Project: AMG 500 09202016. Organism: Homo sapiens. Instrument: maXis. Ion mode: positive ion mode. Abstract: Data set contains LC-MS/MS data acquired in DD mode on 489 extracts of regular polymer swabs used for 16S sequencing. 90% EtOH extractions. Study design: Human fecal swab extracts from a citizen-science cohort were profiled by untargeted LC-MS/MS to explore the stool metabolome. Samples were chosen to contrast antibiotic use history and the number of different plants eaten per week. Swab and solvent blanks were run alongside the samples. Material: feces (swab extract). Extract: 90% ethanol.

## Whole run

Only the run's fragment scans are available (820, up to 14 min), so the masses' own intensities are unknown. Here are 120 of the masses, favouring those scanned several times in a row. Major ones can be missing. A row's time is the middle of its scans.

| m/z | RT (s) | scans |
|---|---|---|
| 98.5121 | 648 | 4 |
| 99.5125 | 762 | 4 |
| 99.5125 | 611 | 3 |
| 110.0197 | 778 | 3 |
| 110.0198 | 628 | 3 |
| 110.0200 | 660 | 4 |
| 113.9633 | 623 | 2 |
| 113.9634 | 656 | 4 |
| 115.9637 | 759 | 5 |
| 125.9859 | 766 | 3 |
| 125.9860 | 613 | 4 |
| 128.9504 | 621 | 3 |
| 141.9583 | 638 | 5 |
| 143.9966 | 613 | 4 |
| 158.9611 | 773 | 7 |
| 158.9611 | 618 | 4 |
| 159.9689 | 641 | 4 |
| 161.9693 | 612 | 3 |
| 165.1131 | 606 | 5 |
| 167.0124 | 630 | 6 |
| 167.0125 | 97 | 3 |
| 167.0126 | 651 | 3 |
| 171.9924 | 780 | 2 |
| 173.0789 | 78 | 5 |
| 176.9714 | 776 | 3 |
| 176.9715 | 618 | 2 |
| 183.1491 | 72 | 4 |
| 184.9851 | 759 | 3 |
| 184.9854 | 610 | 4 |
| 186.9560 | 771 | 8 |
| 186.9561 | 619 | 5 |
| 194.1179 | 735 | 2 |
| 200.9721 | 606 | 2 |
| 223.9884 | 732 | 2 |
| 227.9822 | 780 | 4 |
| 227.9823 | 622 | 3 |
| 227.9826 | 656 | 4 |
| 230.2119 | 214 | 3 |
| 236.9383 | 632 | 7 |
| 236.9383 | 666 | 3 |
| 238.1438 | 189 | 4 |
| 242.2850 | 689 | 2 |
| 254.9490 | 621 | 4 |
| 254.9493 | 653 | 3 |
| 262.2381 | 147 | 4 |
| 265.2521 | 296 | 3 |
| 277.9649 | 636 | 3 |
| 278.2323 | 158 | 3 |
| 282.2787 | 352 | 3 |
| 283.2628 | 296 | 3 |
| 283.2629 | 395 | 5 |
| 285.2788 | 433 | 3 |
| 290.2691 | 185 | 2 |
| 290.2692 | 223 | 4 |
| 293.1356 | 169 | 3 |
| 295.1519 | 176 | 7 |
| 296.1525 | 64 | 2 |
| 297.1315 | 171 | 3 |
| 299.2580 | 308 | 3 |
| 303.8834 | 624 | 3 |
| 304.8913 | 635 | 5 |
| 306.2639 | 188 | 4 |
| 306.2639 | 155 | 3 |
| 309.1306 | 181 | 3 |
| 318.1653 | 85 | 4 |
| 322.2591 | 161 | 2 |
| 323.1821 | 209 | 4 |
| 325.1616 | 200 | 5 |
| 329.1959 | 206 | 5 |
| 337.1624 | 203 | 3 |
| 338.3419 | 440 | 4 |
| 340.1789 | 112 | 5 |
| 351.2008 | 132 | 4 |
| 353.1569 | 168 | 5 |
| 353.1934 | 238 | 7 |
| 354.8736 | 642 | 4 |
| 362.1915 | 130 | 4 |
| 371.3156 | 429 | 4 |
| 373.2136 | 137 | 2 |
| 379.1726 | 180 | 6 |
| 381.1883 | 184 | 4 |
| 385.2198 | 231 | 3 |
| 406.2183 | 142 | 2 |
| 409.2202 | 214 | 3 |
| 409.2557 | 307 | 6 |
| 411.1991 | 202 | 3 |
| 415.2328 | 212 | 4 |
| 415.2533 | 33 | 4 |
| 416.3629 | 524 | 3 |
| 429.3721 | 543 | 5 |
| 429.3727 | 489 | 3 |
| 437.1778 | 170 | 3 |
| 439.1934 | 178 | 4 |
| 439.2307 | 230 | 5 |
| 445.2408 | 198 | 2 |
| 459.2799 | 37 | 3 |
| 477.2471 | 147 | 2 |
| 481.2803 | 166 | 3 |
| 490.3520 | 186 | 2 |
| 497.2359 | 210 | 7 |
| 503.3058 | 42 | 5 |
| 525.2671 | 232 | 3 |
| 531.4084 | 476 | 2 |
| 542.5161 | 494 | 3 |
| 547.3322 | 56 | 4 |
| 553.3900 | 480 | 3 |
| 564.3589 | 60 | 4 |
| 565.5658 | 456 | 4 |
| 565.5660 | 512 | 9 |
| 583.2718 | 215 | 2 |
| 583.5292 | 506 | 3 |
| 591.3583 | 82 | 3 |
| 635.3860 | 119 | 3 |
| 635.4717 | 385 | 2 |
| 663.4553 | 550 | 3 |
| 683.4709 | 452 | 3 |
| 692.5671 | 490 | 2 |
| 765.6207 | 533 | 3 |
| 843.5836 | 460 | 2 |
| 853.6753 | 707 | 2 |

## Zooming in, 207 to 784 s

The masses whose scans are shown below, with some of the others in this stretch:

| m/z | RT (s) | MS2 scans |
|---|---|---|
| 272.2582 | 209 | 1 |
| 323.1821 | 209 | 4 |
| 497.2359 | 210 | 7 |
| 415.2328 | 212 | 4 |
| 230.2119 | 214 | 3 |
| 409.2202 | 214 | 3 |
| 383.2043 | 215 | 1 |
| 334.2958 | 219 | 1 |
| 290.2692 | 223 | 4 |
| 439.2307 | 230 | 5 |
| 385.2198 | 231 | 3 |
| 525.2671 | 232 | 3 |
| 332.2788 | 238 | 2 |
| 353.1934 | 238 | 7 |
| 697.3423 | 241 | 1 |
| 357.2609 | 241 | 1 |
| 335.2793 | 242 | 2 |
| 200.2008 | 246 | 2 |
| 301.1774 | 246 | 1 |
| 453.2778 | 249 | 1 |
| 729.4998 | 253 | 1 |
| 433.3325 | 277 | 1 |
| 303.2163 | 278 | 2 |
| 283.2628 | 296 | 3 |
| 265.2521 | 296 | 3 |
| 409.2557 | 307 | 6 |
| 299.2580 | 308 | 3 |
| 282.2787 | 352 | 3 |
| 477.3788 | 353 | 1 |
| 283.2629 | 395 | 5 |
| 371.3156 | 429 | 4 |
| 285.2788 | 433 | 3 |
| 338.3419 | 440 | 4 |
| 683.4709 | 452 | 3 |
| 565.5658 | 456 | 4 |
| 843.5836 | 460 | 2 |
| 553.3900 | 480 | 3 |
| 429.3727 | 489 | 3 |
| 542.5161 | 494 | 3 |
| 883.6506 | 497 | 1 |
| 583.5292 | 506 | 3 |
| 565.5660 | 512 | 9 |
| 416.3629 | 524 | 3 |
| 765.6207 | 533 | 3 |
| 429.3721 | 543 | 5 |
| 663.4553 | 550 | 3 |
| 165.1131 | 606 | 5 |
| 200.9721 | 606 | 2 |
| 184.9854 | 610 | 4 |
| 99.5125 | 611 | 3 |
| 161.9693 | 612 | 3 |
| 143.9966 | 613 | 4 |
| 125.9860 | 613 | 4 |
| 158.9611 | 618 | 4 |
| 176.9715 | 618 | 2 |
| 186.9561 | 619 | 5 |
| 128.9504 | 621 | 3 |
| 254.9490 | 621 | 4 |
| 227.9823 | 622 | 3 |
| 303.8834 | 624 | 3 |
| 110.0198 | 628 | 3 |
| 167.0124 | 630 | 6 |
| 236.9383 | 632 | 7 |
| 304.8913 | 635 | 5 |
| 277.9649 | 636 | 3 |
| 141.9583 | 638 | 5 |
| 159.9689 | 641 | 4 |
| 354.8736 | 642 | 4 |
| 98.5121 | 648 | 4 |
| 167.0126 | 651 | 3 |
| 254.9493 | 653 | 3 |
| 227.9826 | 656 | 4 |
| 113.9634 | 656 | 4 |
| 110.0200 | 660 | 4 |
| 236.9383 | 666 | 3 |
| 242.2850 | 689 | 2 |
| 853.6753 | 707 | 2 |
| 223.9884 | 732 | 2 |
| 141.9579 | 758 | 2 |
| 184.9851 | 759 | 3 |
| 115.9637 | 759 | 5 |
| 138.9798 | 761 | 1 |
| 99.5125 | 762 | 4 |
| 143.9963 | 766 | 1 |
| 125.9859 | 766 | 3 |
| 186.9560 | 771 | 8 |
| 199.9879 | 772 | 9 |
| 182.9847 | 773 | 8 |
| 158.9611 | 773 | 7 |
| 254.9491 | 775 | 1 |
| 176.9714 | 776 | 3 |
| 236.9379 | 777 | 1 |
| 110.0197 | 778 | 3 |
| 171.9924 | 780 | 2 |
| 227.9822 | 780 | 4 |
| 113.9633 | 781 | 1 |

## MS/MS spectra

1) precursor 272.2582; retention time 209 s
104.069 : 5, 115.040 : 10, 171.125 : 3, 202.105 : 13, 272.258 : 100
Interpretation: C16H34NO2+; most likely C16H33NO2 as [M+H]+. No structure assigned.

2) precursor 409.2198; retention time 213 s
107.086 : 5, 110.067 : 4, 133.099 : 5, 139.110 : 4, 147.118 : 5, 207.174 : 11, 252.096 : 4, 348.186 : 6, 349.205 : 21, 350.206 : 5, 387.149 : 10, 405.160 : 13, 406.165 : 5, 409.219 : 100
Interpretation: Tentative composition C20H34NaO7+. This scan alone may not settle the call.

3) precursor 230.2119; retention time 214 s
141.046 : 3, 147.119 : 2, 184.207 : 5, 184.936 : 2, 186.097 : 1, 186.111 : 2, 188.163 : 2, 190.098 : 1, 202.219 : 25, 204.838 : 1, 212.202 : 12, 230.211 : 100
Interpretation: Composition C13H28NO2+; not identified further. This scan alone may not settle the call.

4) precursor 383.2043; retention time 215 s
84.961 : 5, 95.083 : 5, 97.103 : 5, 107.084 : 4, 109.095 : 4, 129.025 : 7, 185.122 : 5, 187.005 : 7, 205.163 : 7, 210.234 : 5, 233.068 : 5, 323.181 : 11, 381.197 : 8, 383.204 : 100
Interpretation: Tentative composition C18H32NaO7+. This spectrum alone may not be enough to confirm it.

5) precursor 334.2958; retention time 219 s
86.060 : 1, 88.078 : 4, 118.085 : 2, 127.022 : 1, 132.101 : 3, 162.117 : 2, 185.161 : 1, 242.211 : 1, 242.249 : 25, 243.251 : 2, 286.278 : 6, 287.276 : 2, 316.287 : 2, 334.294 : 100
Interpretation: Tentative composition C18H40NO4+. This scan alone may not settle the call.

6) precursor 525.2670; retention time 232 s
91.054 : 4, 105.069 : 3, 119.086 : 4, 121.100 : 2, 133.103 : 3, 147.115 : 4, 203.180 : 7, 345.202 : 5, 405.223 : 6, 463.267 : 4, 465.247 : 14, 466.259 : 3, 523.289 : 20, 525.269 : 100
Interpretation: Tentative composition C25H42NaO10+. This scan alone may not settle the call.
Annotated peaks: 91.054: C7H7+ | 105.069: C8H9+ | 119.086: C9H11+ | 121.100: C9H13+ | 203.180: C15H23+ | 345.202: C19H30NaO4+ | 405.223: C21H34NaO6+ | 463.267: C24H40NaO7+ (loss of CH2O3) | 525.269: precursor

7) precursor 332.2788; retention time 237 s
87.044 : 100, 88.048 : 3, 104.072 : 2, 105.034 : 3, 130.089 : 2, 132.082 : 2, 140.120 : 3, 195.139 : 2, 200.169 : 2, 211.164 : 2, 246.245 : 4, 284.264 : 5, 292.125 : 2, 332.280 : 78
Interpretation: Candidate ion formulas, none certain: C18H38NO4+, score 0.47.

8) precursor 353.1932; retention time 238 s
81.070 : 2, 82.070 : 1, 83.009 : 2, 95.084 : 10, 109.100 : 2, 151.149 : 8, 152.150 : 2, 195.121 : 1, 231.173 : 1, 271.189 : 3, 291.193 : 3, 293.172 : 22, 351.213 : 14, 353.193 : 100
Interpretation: Tentative composition C17H30NaO6+. This scan alone may not settle the call.

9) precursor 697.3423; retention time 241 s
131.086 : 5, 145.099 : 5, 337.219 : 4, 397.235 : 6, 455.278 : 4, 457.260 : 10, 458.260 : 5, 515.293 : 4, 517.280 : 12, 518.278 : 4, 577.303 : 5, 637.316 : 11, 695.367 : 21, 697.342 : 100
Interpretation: Precursor loses C6H12O6 to 517.280.

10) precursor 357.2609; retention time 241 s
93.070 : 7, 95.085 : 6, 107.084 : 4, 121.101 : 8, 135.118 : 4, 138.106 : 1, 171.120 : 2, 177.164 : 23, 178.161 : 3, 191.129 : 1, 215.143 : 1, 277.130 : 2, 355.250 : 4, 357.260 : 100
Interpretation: Unassigned.

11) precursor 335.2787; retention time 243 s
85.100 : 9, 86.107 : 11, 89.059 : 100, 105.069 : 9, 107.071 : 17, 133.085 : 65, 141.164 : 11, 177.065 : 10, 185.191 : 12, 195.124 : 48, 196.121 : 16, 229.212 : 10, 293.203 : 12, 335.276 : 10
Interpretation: C18H39O5+; most likely C18H38O5 as [M+H]+. No structure assigned. This scan alone may not settle the call.
Ranked candidates for C18H38O5 [M+H]+: 2-[2-[2-(2-decoxyethoxy)ethoxy]ethoxy]ethanol, CCCCCCCCCCOCCOCCOCCOCCO: 27% | 2-[2-[2-[2-(3-methylnonoxy)ethoxy]ethoxy]ethoxy]ethanol, CCCCCCC(C)CCOCCOCCOCCOCCO: 5% | 2-[2-[2-[2-(2-methylnonoxy)ethoxy]ethoxy]ethoxy]ethanol, CCCCCCCC(C)COCCOCCOCCOCCO: 5% | 2-[2-[2-[2-(6-methylnonoxy)ethoxy]ethoxy]ethoxy]ethanol, CCCC(C)CCCCCOCCOCCOCCOCCO: 3% | 2-[2-[2-[2-(4-methylnonoxy)ethoxy]ethoxy]ethoxy]ethanol, CCCCCC(C)CCCOCCOCCOCCOCCO: 3% | not listed: 57%
Annotated peaks: 105.069: C8H9+ | 107.071: C4H11O3+ | 141.164: C10H21+ | 185.191: C12H25O+ | 335.276: precursor

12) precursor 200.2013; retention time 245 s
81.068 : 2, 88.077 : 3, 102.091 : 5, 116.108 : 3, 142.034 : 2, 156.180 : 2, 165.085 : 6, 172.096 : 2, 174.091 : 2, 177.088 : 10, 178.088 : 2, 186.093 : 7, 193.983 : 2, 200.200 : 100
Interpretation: C12H26NO+; most likely C12H25NO as [M+H]+. No structure assigned.

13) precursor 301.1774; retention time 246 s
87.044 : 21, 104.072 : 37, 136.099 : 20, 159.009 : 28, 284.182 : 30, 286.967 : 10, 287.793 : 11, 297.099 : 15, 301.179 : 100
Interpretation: Tentative composition C17H26NaO3+. This ion alone may not settle the call.

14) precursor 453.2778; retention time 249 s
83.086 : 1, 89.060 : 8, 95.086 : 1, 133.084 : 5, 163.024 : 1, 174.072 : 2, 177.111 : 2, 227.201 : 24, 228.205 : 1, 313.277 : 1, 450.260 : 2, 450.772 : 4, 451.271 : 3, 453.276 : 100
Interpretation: Unknown.

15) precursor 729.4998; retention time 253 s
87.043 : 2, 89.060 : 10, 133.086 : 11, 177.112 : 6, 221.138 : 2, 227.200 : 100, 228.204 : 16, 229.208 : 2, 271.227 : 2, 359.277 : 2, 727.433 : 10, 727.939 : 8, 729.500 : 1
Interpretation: Likely CCCCCCCCCCCC(=O)OCCOCCOCCOCCOCCOCCOCCOCCOCCOCCOCCOCCO or a close isomer (C36H72O14, [M+H]+). Class: Fatty Acyls.
Annotated peaks: 89.060: C4H9O2+ | 133.086: C6H13O3+ | 177.112: C8H17O4+ | 227.200: C14H27O2+ | 729.500: precursor

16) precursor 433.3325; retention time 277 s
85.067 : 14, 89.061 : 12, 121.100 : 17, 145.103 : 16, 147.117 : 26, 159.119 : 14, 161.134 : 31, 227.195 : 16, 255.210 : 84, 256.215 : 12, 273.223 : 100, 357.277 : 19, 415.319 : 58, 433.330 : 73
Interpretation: Tentative composition C27H45O4+. This scan alone may not settle the call.

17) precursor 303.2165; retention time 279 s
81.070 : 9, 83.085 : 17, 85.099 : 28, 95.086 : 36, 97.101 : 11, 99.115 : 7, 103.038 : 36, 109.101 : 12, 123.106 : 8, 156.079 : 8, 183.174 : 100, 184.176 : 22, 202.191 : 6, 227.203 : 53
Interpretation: C16H31O5+; most likely C16H30O5 as [M+H]+. No structure assigned. Class: Fatty Acyls. This scan alone may not settle the call.
Ranked candidates for C16H30O5 [M+H]+: 2-(2-dodecanoyloxyethoxy)acetic acid, CCCCCCCCCCCC(=O)OCCOCC(=O)O: 17% | not listed: 83%
Annotated peaks: 81.070: C6H9+ | 83.085: C6H11+ | 95.086: C7H11+ | 97.101: C7H13+ | 103.038: C4H7O3+ | 109.101: C8H13+ | 183.174: C12H23O+

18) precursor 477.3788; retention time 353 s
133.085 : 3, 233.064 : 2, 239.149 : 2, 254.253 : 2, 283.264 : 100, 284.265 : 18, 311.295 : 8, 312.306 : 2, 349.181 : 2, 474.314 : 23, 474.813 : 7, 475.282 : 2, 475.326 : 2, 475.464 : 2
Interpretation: Tentative composition C26H53O7+. This ion alone may not settle the call.
Annotated peaks: 283.264: C18H35O2+ | 311.295: C20H39O2+

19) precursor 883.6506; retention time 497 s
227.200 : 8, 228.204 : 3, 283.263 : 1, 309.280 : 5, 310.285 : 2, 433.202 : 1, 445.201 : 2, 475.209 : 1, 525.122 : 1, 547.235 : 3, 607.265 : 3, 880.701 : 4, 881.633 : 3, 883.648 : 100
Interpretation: Unknown.

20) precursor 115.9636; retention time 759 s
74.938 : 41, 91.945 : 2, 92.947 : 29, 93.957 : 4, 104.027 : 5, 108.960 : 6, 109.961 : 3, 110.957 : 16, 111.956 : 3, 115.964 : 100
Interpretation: Reads as inorganic or metal-containing ion.

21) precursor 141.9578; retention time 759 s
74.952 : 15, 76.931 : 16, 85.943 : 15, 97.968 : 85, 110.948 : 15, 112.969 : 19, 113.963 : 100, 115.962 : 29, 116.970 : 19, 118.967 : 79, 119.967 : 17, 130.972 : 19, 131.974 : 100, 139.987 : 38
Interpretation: Reads as inorganic or metal-containing ion.

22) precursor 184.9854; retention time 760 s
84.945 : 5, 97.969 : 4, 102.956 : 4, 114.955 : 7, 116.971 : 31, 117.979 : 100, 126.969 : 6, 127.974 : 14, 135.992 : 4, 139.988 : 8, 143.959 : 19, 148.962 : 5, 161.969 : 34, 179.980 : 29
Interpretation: Reads as inorganic or metal-containing ion.

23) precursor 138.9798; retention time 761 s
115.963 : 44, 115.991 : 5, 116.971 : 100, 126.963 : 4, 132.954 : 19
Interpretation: Reads as inorganic or metal-containing ion.

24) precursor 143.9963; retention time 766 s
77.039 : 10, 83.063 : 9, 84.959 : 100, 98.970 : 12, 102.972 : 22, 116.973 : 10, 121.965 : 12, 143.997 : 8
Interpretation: Reads as inorganic or metal-containing ion.

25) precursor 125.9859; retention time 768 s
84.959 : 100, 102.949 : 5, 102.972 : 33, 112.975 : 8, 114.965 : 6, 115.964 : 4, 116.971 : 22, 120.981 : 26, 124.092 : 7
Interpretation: Reads as inorganic or metal-containing ion.

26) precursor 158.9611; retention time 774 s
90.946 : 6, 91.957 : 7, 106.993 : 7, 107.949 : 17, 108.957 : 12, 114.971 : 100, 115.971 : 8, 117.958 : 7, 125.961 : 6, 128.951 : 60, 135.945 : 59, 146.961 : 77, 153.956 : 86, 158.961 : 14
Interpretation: Reads as inorganic or metal-containing ion.

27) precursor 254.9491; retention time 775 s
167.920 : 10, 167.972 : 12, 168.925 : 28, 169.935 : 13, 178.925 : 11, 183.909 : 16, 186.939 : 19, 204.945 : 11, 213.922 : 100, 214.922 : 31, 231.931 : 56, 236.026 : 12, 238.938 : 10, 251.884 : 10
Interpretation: Reads as inorganic or metal-containing ion.

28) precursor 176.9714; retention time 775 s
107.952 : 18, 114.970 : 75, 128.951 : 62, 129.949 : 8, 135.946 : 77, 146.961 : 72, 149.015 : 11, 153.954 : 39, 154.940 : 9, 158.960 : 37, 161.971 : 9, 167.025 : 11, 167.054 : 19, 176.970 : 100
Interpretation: Reads as inorganic or metal-containing ion.

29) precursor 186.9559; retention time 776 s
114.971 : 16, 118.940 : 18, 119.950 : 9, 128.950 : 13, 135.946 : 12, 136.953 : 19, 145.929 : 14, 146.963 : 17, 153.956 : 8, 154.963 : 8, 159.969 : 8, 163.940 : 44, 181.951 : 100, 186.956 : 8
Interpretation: Reads as inorganic or metal-containing ion.

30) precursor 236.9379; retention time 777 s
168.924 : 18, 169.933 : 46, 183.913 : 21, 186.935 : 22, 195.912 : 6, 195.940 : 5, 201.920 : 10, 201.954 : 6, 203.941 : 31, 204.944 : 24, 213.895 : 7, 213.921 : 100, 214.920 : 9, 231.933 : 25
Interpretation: Reads as inorganic or metal-containing ion.

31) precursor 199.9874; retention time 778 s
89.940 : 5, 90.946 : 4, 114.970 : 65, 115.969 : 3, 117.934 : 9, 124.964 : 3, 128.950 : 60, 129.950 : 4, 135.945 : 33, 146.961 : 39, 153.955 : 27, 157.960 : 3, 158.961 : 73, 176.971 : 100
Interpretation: Reads as inorganic or metal-containing ion.

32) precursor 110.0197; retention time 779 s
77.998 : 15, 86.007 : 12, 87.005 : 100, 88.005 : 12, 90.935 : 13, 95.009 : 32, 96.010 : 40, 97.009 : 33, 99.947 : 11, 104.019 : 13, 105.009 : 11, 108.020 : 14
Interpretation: Reads as inorganic or metal-containing ion. This scan alone may not settle the call.

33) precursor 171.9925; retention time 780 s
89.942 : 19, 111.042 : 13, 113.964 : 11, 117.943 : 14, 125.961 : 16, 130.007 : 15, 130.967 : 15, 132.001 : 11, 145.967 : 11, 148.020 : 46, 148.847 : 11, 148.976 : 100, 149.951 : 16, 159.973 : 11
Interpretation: Reads as inorganic or metal-containing ion. This scan alone may not settle the call.

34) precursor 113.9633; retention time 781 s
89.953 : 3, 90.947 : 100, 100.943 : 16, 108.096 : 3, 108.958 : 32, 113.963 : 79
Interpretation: Likely iron adduct ion: FeC2H4NO+. This scan alone may not settle the call.

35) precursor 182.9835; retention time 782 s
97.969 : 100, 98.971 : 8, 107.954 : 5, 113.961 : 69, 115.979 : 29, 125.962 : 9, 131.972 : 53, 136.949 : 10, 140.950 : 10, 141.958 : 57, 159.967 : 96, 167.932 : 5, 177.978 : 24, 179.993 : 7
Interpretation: Reads as inorganic or metal-containing ion.

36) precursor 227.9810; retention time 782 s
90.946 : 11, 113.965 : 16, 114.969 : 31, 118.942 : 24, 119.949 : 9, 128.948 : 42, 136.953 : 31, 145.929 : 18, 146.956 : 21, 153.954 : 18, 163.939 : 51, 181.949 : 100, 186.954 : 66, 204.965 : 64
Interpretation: Reads as inorganic or metal-containing ion.

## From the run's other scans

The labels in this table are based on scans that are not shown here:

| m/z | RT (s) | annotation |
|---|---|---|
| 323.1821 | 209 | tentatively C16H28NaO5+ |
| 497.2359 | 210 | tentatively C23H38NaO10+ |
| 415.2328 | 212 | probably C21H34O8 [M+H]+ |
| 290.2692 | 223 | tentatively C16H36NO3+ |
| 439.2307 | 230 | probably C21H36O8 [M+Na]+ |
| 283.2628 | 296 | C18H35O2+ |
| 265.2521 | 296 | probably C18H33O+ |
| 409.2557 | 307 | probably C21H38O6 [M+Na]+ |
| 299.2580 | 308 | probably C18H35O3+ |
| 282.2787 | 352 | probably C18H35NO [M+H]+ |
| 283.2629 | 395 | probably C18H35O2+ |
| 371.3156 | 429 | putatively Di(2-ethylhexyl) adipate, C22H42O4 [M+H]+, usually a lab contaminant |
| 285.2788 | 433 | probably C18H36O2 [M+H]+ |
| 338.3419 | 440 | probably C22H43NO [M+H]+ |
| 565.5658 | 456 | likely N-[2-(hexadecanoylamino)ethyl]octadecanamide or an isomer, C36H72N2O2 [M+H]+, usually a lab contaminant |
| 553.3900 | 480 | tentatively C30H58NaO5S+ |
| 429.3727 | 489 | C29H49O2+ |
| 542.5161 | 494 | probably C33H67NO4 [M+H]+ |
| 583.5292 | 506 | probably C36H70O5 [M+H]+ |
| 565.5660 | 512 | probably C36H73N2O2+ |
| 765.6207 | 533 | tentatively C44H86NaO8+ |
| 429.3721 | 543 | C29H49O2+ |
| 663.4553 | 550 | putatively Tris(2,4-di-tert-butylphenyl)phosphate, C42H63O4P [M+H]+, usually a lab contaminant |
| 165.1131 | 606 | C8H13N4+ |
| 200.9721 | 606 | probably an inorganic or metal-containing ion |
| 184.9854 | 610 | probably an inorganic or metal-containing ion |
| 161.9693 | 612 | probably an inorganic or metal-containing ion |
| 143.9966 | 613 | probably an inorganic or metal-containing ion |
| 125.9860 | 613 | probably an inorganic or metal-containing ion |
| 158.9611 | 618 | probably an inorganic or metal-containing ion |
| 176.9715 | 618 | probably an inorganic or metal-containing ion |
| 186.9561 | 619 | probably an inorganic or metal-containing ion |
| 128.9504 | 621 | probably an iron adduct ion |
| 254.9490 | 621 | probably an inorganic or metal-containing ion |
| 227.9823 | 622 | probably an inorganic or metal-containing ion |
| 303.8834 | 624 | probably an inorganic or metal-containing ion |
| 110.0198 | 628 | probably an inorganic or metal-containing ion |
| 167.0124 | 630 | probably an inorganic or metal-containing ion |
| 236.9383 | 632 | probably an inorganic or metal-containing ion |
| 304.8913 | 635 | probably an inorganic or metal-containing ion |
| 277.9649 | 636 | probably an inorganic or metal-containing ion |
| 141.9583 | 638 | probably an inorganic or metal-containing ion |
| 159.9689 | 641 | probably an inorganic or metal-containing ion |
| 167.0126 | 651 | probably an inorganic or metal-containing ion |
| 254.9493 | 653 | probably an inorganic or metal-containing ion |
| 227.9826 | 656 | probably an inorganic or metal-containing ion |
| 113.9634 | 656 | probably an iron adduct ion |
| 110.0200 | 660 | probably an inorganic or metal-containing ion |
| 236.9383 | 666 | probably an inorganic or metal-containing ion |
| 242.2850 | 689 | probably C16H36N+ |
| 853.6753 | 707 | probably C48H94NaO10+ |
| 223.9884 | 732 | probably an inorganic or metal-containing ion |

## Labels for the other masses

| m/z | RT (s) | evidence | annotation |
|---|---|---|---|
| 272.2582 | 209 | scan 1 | probably C16H33NO2 [M+H]+ |
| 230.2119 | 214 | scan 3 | probably C13H28NO2+ |
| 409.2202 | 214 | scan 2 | tentatively C20H34NaO7+ |
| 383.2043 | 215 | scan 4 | tentatively C18H32NaO7+ |
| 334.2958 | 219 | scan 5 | tentatively C18H40NO4+ |
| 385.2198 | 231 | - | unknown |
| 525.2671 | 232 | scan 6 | tentatively C25H42NaO10+ |
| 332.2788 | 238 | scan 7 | unknown |
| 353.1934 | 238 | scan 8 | tentatively C17H30NaO6+ |
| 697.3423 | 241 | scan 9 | unknown |
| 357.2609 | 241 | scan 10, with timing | probably [M+Na]+ of the molecule that gives 335.2793 (C18H38O5) |
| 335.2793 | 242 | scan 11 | probably C18H38O5 [M+H]+ |
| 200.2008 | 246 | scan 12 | probably C12H25NO [M+H]+ |
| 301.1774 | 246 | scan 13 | tentatively C17H26NaO3+ |
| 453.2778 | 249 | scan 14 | unknown |
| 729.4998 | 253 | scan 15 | likely CCCCCCCCCCCC(=O)OCCOCCOCCOCCOCCOCCOCCOCCOCCOCCOCCOCCO or an isomer, C36H72O14 [M+H]+, usually a lab contaminant |
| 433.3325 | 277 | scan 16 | tentatively C27H45O4+ |
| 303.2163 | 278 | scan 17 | probably C16H30O5 [M+H]+ |
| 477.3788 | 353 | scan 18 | tentatively C26H53O7+ |
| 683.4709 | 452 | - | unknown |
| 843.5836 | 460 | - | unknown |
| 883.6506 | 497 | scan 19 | unknown |
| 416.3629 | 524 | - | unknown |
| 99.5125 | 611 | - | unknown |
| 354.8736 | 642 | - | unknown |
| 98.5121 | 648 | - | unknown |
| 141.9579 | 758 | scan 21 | probably an inorganic or metal-containing ion |
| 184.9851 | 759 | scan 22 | probably an inorganic or metal-containing ion |
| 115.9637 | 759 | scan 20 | probably an inorganic or metal-containing ion |
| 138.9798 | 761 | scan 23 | probably an inorganic or metal-containing ion |
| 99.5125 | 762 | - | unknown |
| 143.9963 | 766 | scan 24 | probably an inorganic or metal-containing ion |
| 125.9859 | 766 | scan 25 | probably an inorganic or metal-containing ion |
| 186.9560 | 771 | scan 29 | probably an inorganic or metal-containing ion |
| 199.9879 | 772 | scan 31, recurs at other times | probably an inorganic or metal-containing ion (perhaps background, or a peak's tail) |
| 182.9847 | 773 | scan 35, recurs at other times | probably an inorganic or metal-containing ion (perhaps background, or a peak's tail) |
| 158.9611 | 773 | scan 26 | probably an inorganic or metal-containing ion |
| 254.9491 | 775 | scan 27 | probably an inorganic or metal-containing ion |
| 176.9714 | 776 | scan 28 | probably an inorganic or metal-containing ion |
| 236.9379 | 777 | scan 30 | probably an inorganic or metal-containing ion |
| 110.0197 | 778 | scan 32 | probably an inorganic or metal-containing ion |
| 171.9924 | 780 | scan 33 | probably an inorganic or metal-containing ion |
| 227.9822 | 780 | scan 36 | probably an inorganic or metal-containing ion |
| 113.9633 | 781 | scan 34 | probably an iron adduct ion |

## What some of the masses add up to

- At 242 s, 2 masses probably come from one molecule, C18H38O5: 335.2793 [M+H]+ and 357.2609 [M+Na]+.